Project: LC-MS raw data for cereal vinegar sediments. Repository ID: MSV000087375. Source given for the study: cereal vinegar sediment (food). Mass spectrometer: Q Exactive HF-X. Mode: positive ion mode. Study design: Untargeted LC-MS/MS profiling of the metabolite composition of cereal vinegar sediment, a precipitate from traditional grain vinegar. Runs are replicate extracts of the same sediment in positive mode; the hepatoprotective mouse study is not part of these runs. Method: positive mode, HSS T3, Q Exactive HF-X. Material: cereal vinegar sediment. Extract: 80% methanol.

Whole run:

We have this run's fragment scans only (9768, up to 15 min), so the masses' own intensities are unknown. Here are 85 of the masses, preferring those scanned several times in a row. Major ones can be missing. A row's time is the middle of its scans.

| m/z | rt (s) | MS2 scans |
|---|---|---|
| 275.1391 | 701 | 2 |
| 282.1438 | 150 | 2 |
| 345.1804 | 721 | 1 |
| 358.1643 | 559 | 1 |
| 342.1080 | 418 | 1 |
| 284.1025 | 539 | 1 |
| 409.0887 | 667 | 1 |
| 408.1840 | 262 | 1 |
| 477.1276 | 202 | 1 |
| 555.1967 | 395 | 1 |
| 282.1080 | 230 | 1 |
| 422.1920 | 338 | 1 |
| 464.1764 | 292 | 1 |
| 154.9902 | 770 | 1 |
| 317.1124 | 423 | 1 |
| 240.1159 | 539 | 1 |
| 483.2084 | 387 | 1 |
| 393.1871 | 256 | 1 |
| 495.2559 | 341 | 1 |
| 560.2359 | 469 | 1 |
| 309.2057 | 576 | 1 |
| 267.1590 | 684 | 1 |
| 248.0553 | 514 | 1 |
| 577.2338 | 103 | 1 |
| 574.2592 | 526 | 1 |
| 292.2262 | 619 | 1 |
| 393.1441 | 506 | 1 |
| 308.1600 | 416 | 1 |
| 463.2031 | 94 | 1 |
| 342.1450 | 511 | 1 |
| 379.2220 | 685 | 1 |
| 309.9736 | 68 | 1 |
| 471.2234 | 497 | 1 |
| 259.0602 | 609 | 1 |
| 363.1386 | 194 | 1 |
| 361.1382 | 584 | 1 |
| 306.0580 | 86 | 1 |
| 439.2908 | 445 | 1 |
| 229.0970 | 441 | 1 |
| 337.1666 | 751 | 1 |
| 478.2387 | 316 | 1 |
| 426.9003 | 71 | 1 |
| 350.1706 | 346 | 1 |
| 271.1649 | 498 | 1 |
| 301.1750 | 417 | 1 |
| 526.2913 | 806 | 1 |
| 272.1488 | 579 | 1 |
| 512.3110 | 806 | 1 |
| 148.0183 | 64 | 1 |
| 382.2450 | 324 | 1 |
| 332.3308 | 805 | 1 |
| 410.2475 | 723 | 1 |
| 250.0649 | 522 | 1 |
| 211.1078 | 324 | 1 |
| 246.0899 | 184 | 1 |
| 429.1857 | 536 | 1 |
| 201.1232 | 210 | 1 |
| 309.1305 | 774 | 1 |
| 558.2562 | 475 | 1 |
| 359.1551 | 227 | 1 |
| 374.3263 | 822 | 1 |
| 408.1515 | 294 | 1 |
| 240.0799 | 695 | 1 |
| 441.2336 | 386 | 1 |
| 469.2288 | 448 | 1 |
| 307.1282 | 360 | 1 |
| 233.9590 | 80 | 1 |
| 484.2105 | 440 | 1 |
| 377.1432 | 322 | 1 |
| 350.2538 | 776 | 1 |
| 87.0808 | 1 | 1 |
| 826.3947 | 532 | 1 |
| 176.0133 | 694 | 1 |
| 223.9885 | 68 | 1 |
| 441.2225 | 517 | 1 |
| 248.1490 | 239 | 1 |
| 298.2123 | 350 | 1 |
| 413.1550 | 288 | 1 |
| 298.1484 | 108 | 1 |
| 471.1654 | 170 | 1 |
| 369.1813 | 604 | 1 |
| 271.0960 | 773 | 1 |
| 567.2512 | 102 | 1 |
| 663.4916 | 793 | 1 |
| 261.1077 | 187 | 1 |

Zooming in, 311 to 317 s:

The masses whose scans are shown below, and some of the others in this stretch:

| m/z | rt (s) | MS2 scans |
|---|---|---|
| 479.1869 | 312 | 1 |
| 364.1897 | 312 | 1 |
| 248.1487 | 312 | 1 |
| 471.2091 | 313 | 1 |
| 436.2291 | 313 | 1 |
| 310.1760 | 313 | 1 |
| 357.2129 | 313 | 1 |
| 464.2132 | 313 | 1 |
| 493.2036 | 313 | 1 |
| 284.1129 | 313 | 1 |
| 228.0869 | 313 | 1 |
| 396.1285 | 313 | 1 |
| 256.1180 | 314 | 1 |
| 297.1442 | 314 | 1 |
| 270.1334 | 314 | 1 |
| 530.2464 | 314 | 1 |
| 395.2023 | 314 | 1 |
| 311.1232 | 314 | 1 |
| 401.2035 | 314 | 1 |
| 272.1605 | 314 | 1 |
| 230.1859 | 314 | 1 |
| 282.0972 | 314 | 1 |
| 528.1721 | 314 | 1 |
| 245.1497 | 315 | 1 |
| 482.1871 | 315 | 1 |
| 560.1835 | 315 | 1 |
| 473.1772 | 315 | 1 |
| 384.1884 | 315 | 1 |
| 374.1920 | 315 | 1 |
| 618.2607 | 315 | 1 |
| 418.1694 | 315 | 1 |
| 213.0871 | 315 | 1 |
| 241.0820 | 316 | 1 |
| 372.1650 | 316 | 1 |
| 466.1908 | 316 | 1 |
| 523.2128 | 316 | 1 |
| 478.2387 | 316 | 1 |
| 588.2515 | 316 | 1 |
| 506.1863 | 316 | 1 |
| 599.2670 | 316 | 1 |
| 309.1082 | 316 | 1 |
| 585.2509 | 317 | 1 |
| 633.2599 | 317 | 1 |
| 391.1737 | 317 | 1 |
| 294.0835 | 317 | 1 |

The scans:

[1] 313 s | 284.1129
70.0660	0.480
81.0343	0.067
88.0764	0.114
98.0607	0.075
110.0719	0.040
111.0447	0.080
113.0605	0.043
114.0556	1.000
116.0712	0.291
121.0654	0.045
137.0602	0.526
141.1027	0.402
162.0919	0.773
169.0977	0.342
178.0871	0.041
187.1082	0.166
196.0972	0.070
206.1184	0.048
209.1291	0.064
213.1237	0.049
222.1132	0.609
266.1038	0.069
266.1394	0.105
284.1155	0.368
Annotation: Ion C13H18NO6+, likely [M+H]+ of C13H17NO6; structure open. This scan alone may not settle the call. (p = 0.85).
Annotated peaks: 284.1155 C13H18NO6+ (precursor); 266.1038 C13H16NO5+ (loss of H2O); 222.1132 C12H16NO3+ (loss of CH2O3); 206.1184 C12H16NO2+ (loss of CH2O4); 196.0972 C10H14NO3+ (loss of C3H4O3); 178.0871 C10H12NO2+; 162.0919 C10H12NO+; 137.0602 C8H9O2+; 121.0654 C8H9O+; 116.0712 C5H10NO2+; 114.0556 C5H8NO2+; 113.0605 C6H9O2+; 111.0447 C6H7O2+; 98.0607 C5H8NO+; 88.0764 C4H10NO+; 81.0343 C5H5O+; 70.0660 C4H8N+

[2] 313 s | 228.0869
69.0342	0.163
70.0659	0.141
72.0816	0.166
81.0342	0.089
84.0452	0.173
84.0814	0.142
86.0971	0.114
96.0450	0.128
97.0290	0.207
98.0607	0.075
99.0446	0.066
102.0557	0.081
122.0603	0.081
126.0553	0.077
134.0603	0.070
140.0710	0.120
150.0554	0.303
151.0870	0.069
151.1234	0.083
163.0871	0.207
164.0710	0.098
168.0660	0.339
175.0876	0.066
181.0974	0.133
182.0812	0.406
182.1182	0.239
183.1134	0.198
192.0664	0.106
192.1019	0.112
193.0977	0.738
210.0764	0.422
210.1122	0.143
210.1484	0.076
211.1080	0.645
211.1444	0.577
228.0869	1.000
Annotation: Tentative composition C10H14NO5+. (p = 0.72).
Annotated peaks: 228.0869 C10H14NO5+ (precursor); 210.0764 C10H12NO4+ (loss of H2O); 192.0664 C10H10NO3+ (loss of 2 H2O); 182.0812 C9H12NO3+ (loss of CH2O2); 168.0660 C8H10NO3+ (loss of C2H4O2); 164.0710 C9H10NO2+ (loss of CH2O2 + H2O); 150.0554 C8H8NO2+ (loss of C2H6O3); 140.0710 C7H10NO2+ (loss of C3H4O3); 134.0603 C8H8NO+ (loss of C2H6O4); 126.0553 C6H8NO2+; 122.0603 C7H8NO+; 102.0557 C4H8NO2+; 99.0446 C5H7O2+; 98.0607 C5H8NO+; 97.0290 C5H5O2+; 96.0450 C5H6NO+; 84.0814 C5H10N+; 84.0452 C4H6NO+; 81.0342 C5H5O+; 72.0816 C4H10N+; 70.0659 C4H8N+; 69.0342 C4H5O+

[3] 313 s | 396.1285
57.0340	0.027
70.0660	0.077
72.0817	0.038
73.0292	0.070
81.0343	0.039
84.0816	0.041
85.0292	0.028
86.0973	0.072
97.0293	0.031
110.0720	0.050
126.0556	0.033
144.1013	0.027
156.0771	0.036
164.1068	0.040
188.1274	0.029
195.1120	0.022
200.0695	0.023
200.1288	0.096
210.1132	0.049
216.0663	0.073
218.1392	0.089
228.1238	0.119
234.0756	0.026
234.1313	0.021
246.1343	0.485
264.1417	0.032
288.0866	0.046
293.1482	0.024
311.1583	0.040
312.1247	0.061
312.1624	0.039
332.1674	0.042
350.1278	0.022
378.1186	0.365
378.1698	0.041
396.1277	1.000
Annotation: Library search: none. No confident formula. Losses from the precursor: H2O to 378.1186, C6H12O6 to 216.0663. Fragments with one fitting formula: 156.0771 C6H10N3O2+, 126.0556 C6H8NO2+, 110.0720 C5H8N3+, 97.0293 C5H5O2+, 86.0973 C5H12N+, 85.0292 C4H5O2+, 84.0816 C5H10N+, 81.0343 C5H5O+, 73.0292 C3H5O2+, 57.0340 C3H5O+.

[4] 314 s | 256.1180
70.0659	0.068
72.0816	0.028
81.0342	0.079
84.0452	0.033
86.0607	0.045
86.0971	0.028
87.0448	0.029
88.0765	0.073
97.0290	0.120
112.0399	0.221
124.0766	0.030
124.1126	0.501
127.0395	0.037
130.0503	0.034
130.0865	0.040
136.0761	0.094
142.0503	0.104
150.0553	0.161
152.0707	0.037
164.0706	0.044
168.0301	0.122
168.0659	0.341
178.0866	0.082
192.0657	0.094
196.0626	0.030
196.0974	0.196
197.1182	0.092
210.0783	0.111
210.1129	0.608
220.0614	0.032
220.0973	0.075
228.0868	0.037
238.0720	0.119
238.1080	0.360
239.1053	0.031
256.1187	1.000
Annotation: Ion formula C12H18NO5+; adduct and structure open. (p = 1.00).
Annotated peaks: 256.1187 C12H18NO5+ (precursor); 238.1080 C12H16NO4+ (loss of H2O); 228.0868 C10H14NO5+ (loss of C2H4); 220.0973 C12H14NO3+ (loss of 2 H2O); 210.1129 C11H16NO3+ (loss of CH2O2); 197.1182 C11H17O3+ (loss of CHNO2); 196.0974 C10H14NO3+ (loss of C2H4O2); 192.0657 C10H10NO3+; 178.0866 C10H12NO2+ (loss of C2H6O3); 168.0659 C8H10NO3+ (loss of C4H8O2); 168.0301 C7H6NO4+ (loss of C5H12O); 164.0706 C9H10NO2+ (loss of C3H8O3); 152.0707 C8H10NO2+; 150.0553 C8H8NO2+; 142.0503 C6H8NO3+; 136.0761 C8H10NO+; 130.0865 C6H12NO2+; 130.0503 C5H8NO3+; 127.0395 C6H7O3+; 124.1126 C8H14N+; 124.0766 C7H10NO+; 112.0399 C5H6NO2+; 97.0290 C5H5O2+; 88.0765 C4H10NO+; 87.0448 C4H7O2+; 86.0971 C5H12N+; 86.0607 C4H8NO+; 84.0452 C4H6NO+; 81.0342 C5H5O+; 72.0816 C4H10N+; 70.0659 C4H8N+

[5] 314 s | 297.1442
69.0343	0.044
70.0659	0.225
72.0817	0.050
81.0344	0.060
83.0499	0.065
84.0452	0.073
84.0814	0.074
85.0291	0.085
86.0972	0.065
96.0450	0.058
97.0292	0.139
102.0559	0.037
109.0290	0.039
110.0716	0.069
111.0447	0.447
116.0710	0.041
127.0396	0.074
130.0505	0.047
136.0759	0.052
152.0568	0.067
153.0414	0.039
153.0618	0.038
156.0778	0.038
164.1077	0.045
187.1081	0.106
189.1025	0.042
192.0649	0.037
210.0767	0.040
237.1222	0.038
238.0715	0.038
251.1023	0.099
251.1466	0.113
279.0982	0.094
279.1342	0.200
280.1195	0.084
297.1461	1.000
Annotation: Ion formula C14H21N2O5+; adduct and structure open. (p = 0.97).
Annotated peaks: 297.1461 C14H21N2O5+ (precursor); 280.1195 C14H18NO5+ (loss of NH3); 279.1342 C14H19N2O4+ (loss of H2O); 238.0715 C11H12NO5+ (loss of C3H9N); 210.0767 C10H12NO4+ (loss of C4H9NO); 189.1025 C11H13N2O+; 187.1081 C8H15N2O3+; 164.1077 C10H14NO+; 152.0568 C4H10NO5+; 136.0759 C8H10NO+; 130.0505 C5H8NO3+; 127.0396 C6H7O3+; 116.0710 C5H10NO2+; 111.0447 C6H7O2+; 109.0290 C6H5O2+; 102.0559 C4H8NO2+; 97.0292 C5H5O2+; 96.0450 C5H6NO+; 86.0972 C5H12N+; 85.0291 C4H5O2+; 84.0814 C5H10N+; 84.0452 C4H6NO+; 83.0499 C5H7O+; 81.0344 C5H5O+; 72.0817 C4H10N+; 70.0659 C4H8N+; 69.0343 C4H5O+

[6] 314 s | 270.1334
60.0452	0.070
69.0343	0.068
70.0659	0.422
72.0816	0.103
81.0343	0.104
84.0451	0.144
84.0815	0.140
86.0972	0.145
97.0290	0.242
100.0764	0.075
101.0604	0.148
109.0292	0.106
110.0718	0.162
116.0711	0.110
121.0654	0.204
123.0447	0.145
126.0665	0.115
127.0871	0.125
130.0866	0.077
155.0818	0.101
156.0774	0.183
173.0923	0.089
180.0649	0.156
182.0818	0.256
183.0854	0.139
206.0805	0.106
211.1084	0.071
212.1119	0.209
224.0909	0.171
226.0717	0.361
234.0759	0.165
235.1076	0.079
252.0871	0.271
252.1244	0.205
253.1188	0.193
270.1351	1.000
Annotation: Tentative composition C13H20NO5+. (p = 0.60).
Annotated peaks: 270.1351 C13H20NO5+ (precursor); 252.1244 C13H18NO4+ (loss of H2O); 226.0717 C10H12NO5+ (loss of C3H8); 182.0818 C9H12NO3+ (loss of C4H8O2); 130.0866 C6H12NO2+; 123.0447 C7H7O2+; 121.0654 C8H9O+; 116.0711 C5H10NO2+; 109.0292 C6H5O2+; 101.0604 C5H9O2+; 100.0764 C5H10NO+; 97.0290 C5H5O2+; 86.0972 C5H12N+; 84.0815 C5H10N+; 84.0451 C4H6NO+; 81.0343 C5H5O+; 72.0816 C4H10N+; 70.0659 C4H8N+; 69.0343 C4H5O+; 60.0452 C2H6NO+

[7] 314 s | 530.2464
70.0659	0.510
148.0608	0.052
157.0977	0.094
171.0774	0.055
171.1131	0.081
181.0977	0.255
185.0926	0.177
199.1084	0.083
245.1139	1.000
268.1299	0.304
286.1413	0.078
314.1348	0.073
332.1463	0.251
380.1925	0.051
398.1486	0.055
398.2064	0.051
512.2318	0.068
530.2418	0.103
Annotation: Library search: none. Formula candidates: C20H41N3O11P+ 0.33. Fragments with one fitting formula: 171.1131 C8H15N2O2+, 171.0774 C7H11N2O3+, 157.0977 C7H13N2O2+, 148.0608 C5H10NO4+, 70.0659 C4H8N+.

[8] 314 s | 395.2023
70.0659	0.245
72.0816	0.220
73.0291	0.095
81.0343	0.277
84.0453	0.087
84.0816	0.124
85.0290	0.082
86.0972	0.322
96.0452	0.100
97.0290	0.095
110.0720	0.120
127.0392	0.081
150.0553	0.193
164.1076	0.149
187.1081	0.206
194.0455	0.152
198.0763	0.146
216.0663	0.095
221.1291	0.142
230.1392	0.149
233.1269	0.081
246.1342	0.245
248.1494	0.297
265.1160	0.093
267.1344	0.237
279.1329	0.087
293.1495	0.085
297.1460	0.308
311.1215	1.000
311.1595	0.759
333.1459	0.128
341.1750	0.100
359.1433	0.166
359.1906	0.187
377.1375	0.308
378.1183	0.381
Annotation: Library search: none. No confident formula. Fragments with one fitting formula: 164.1076 C10H14NO+, 127.0392 C6H7O3+, 110.0720 C5H8N3+, 97.0290 C5H5O2+, 96.0452 C5H6NO+, 86.0972 C5H12N+, 85.0290 C4H5O2+, 84.0816 C5H10N+, 81.0343 C5H5O+, 73.0291 C3H5O2+, 70.0659 C4H8N+.

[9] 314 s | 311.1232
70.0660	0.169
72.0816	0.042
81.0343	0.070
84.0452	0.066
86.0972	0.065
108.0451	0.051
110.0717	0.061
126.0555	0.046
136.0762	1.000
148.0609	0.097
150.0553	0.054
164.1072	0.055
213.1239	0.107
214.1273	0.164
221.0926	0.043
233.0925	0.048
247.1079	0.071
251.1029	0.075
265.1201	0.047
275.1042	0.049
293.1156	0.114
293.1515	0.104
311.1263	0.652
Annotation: Ion formula C14H19N2O6+; adduct and structure open. (p = 1.00). Class: Carboxylic acids and derivatives.
Annotated peaks: 311.1263 C14H19N2O6+ (precursor); 275.1042 C14H15N2O4+ (loss of 2 H2O); 265.1201 C13H17N2O4+ (loss of CH2O2); 251.1029 C12H15N2O4+ (loss of C2H4O2); 247.1079 C13H15N2O3+ (loss of CH2O2 + H2O); 233.0925 C12H13N2O3+ (loss of C2H6O3); 221.0926 C11H13N2O3+ (loss of C3H6O3); 213.1239 C10H17N2O3+ (loss of C4H2O3); 164.1072 C10H14NO+; 150.0553 C8H8NO2+; 148.0609 C5H10NO4+; 136.0762 C8H10NO+; 126.0555 C6H8NO2+; 108.0451 C6H6NO+; 86.0972 C5H12N+; 84.0452 C4H6NO+; 81.0343 C5H5O+; 72.0816 C4H10N+; 70.0660 C4H8N+

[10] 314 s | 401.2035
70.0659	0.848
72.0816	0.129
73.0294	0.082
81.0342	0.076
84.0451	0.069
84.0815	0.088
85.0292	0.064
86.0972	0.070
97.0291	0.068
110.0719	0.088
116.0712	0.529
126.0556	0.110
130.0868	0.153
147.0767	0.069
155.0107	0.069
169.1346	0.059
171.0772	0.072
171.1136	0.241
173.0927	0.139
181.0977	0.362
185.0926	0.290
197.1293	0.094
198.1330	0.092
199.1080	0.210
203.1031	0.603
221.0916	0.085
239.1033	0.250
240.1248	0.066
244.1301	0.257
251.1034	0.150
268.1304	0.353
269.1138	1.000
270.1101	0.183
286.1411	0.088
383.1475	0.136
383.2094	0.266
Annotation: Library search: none. No confident formula. Fragments with one fitting formula: 173.0927 C7H13N2O3+, 171.1136 C8H15N2O2+, 171.0772 C7H11N2O3+, 169.1346 C9H17N2O+, 147.0767 C5H11N2O3+, 130.0868 C6H12NO2+, 126.0556 C6H8NO2+, 116.0712 C5H10NO2+, 110.0719 C5H8N3+, 97.0291 C5H5O2+, 86.0972 C5H12N+, 85.0292 C4H5O2+, 84.0815 C5H10N+, 84.0451 C4H6NO+, 81.0342 C5H5O+, 72.0816 C4H10N+, 70.0659 C4H8N+.

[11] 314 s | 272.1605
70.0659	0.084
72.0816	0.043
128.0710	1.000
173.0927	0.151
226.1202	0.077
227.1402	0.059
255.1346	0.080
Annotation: Ion formula C12H22N3O4+; adduct and structure open. (p = 0.97).
Annotated peaks: 255.1346 C12H19N2O4+ (loss of NH3); 227.1402 C11H19N2O3+ (loss of CH3NO); 226.1202 C10H16N3O3+ (loss of C2H6O); 173.0927 C7H13N2O3+ (loss of C5H9NO); 128.0710 C6H10NO2+; 72.0816 C4H10N+; 70.0659 C4H8N+

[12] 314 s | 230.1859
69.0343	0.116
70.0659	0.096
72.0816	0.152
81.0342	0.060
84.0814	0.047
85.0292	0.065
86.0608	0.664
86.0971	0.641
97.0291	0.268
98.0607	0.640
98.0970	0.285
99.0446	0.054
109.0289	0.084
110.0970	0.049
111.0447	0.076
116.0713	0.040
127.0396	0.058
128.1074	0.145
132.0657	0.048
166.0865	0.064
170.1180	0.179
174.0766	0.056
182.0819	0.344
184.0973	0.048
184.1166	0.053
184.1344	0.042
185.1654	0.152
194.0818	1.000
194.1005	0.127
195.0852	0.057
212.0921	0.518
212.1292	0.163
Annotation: Tentative composition C11H24N3O2+. This spectrum alone may not be enough to confirm it. (p = 0.73).
Annotated peaks: 185.1654 C10H21N2O+ (loss of CH3NO); 184.1344 C10H18NO2+ (loss of CH6N2); 170.1180 C9H16NO2+ (loss of C2H8N2); 128.1074 C7H14NO+; 116.0713 C5H10NO2+; 111.0447 C6H7O2+; 110.0970 C7H12N+; 109.0289 C6H5O2+; 99.0446 C5H7O2+; 98.0970 C6H12N+; 98.0607 C5H8NO+; 97.0291 C5H5O2+; 86.0971 C5H12N+; 86.0608 C4H8NO+; 85.0292 C4H5O2+; 84.0814 C5H10N+; 81.0342 C5H5O+; 72.0816 C4H10N+; 70.0659 C4H8N+; 69.0343 C4H5O+

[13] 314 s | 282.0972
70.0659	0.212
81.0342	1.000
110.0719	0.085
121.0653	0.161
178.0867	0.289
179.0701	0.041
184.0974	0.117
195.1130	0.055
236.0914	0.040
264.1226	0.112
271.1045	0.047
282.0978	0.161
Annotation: Tentative composition C13H16NO6+. (p = 0.72).
Annotated peaks: 282.0978 C13H16NO6+ (precursor); 184.0974 C9H14NO3+ (loss of C4H2O3); 179.0701 C10H11O3+; 178.0867 C10H12NO2+; 121.0653 C8H9O+; 81.0342 C5H5O+; 70.0659 C4H8N+

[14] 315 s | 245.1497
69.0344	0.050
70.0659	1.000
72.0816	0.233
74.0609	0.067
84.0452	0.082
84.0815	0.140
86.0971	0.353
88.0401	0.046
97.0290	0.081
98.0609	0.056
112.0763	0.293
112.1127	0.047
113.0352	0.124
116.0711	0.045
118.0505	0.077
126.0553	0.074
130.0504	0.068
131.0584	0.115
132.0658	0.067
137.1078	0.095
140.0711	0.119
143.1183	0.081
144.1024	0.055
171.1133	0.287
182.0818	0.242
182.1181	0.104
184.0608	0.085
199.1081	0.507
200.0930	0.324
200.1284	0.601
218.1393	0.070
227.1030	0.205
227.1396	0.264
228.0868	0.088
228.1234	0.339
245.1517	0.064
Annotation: Tentative composition C11H21N2O4+. (p = 0.72).
Annotated peaks: 245.1517 C11H21N2O4+ (precursor); 228.1234 C11H18NO4+ (loss of NH3); 227.1396 C11H19N2O3+ (loss of H2O); 218.1393 C10H20NO4+ (loss of HCN); 200.1284 C10H18NO3+ (loss of CH3NO); 200.0930 C9H14NO4+ (loss of C2H7N); 199.1081 C9H15N2O3+ (loss of C2H6O); 182.1181 C10H16NO2+ (loss of CH5NO2); 182.0818 C9H12NO3+; 171.1133 C8H15N2O2+ (loss of C3H6O2); 144.1024 C7H14NO2+; 143.1183 C7H15N2O+; 140.0711 C7H10NO2+; 137.1078 C8H13N2+; 132.0658 C5H10NO3+; 130.0504 C5H8NO3+; 126.0553 C6H8NO2+; 118.0505 C4H8NO3+; 116.0711 C5H10NO2+; 113.0352 C4H5N2O2+; 112.1127 C7H14N+; 112.0763 C6H10NO+; 98.0609 C5H8NO+; 97.0290 C5H5O2+; 88.0401 C3H6NO2+; 86.0971 C5H12N+; 84.0815 C5H10N+; 84.0452 C4H6NO+; 74.0609 C3H8NO+; 72.0816 C4H10N+; 70.0659 C4H8N+; 69.0344 C4H5O+

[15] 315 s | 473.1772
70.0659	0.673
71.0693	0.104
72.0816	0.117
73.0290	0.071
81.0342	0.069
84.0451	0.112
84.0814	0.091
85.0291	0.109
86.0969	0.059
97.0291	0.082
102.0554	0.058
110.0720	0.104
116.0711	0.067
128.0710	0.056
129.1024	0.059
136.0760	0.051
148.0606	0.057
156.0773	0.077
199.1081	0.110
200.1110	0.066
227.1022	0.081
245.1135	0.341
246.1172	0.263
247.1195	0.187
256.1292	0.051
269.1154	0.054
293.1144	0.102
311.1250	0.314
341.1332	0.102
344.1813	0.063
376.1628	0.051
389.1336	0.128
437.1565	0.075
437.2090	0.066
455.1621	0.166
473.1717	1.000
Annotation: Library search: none. No confident formula. Losses from the precursor: C6H10O5 to 311.1250, C6H12O6 to 293.1144. Fragments with one fitting formula: 156.0773 C6H10N3O2+, 136.0760 C8H10NO+, 129.1024 C6H13N2O+, 128.0710 C6H10NO2+, 116.0711 C5H10NO2+, 110.0720 C5H8N3+, 102.0554 C4H8NO2+, 97.0291 C5H5O2+, 86.0969 C5H12N+, 85.0291 C4H5O2+, 84.0814 C5H10N+, 84.0451 C4H6NO+, 81.0342 C5H5O+, 73.0290 C3H5O2+, 70.0659 C4H8N+.

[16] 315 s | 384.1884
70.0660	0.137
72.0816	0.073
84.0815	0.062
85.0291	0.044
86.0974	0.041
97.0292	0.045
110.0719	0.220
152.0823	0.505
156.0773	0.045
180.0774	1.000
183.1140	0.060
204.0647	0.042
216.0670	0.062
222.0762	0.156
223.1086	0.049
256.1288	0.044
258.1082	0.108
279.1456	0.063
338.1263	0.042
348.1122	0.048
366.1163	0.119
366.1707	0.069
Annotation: Tentative composition C16H26N5O6+. (p = 0.56).
Annotated peaks: 279.1456 C13H19N4O3+; 223.1086 C11H15N2O3+; 222.0762 C11H12NO4+; 183.1140 C9H15N2O2+; 180.0774 C8H10N3O2+; 156.0773 C6H10N3O2+; 152.0823 C7H10N3O+; 110.0719 C5H8N3+; 97.0292 C5H5O2+; 86.0974 C5H12N+; 85.0291 C4H5O2+; 84.0815 C5H10N+; 72.0816 C4H10N+; 70.0660 C4H8N+

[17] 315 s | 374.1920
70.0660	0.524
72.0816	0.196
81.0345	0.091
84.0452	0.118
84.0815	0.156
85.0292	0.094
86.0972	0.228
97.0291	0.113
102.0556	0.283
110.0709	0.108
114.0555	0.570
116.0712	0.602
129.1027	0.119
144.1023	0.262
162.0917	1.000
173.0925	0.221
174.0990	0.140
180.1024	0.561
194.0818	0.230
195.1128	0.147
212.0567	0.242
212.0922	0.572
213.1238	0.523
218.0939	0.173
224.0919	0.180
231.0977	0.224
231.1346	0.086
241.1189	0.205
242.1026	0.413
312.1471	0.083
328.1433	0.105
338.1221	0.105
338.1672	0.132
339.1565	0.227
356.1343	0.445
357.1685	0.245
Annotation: Tentative composition C16H28N3O7+. This ion alone may not settle the call. (p = 0.53).
Annotated peaks: 339.1565 C16H23N2O6+ (loss of H2O + NH3); 242.1026 C11H16NO5+; 241.1189 C11H17N2O4+; 231.1346 C10H19N2O4+; 231.0977 C9H15N2O5+; 224.0919 C11H14NO4+; 218.0939 C13H14O3+•; 213.1238 C10H17N2O3+; 212.0922 C10H14NO4+; 212.0567 C9H10NO5+; 195.1128 C10H15N2O2+; 194.0818 C10H12NO3+; 180.1024 C10H14NO2+; 173.0925 C7H13N2O3+; 162.0917 C10H12NO+; 144.1023 C7H14NO2+; 129.1027 C6H13N2O+; 116.0712 C5H10NO2+; 114.0555 C5H8NO2+; 110.0709 C5H8N3+; 102.0556 C4H8NO2+; 97.0291 C5H5O2+; 86.0972 C5H12N+; 85.0292 C4H5O2+; 84.0815 C5H10N+; 84.0452 C4H6NO+; 81.0345 C5H5O+; 72.0816 C4H10N+; 70.0660 C4H8N+

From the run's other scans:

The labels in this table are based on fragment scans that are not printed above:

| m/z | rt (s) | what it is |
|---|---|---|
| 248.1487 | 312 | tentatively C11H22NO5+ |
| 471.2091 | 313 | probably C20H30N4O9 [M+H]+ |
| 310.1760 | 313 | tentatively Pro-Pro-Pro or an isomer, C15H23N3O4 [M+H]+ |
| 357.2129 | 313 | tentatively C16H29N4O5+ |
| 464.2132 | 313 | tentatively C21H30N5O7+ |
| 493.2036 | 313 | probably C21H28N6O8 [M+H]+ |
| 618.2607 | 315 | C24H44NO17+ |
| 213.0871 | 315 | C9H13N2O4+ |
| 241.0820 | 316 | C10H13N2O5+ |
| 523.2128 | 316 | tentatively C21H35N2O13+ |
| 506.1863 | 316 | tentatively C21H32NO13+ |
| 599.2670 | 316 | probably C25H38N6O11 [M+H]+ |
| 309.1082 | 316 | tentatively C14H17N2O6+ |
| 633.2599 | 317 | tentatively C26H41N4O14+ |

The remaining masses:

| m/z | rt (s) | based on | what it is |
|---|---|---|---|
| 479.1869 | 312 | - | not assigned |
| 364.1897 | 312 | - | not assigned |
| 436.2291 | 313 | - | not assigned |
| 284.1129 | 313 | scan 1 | probably C13H17NO6 [M+H]+ |
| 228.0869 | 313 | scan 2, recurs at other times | tentatively C10H14NO5+ (perhaps background, or a peak's tail) |
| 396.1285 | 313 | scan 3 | not assigned |
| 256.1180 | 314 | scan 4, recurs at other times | C12H18NO5+ (perhaps background, or a peak's tail) |
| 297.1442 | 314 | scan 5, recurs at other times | C14H21N2O5+ (perhaps background, or a peak's tail) |
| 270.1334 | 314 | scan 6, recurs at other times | tentatively C13H20NO5+ (perhaps background, or a peak's tail) |
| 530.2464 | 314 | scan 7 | not assigned |
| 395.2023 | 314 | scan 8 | not assigned |
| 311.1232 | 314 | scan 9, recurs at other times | C14H19N2O6+ (perhaps background, or a peak's tail) |
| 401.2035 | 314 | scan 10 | not assigned |
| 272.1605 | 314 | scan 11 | C12H22N3O4+ |
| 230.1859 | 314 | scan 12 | tentatively C11H24N3O2+ |
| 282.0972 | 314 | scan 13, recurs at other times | tentatively C13H16NO6+ (perhaps background, or a peak's tail) |
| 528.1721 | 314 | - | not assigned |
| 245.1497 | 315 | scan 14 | tentatively C11H21N2O4+ |
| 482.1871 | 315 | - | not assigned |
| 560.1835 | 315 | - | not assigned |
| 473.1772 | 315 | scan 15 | not assigned |
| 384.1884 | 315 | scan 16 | tentatively C16H26N5O6+ |
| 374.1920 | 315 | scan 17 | tentatively C16H28N3O7+ |
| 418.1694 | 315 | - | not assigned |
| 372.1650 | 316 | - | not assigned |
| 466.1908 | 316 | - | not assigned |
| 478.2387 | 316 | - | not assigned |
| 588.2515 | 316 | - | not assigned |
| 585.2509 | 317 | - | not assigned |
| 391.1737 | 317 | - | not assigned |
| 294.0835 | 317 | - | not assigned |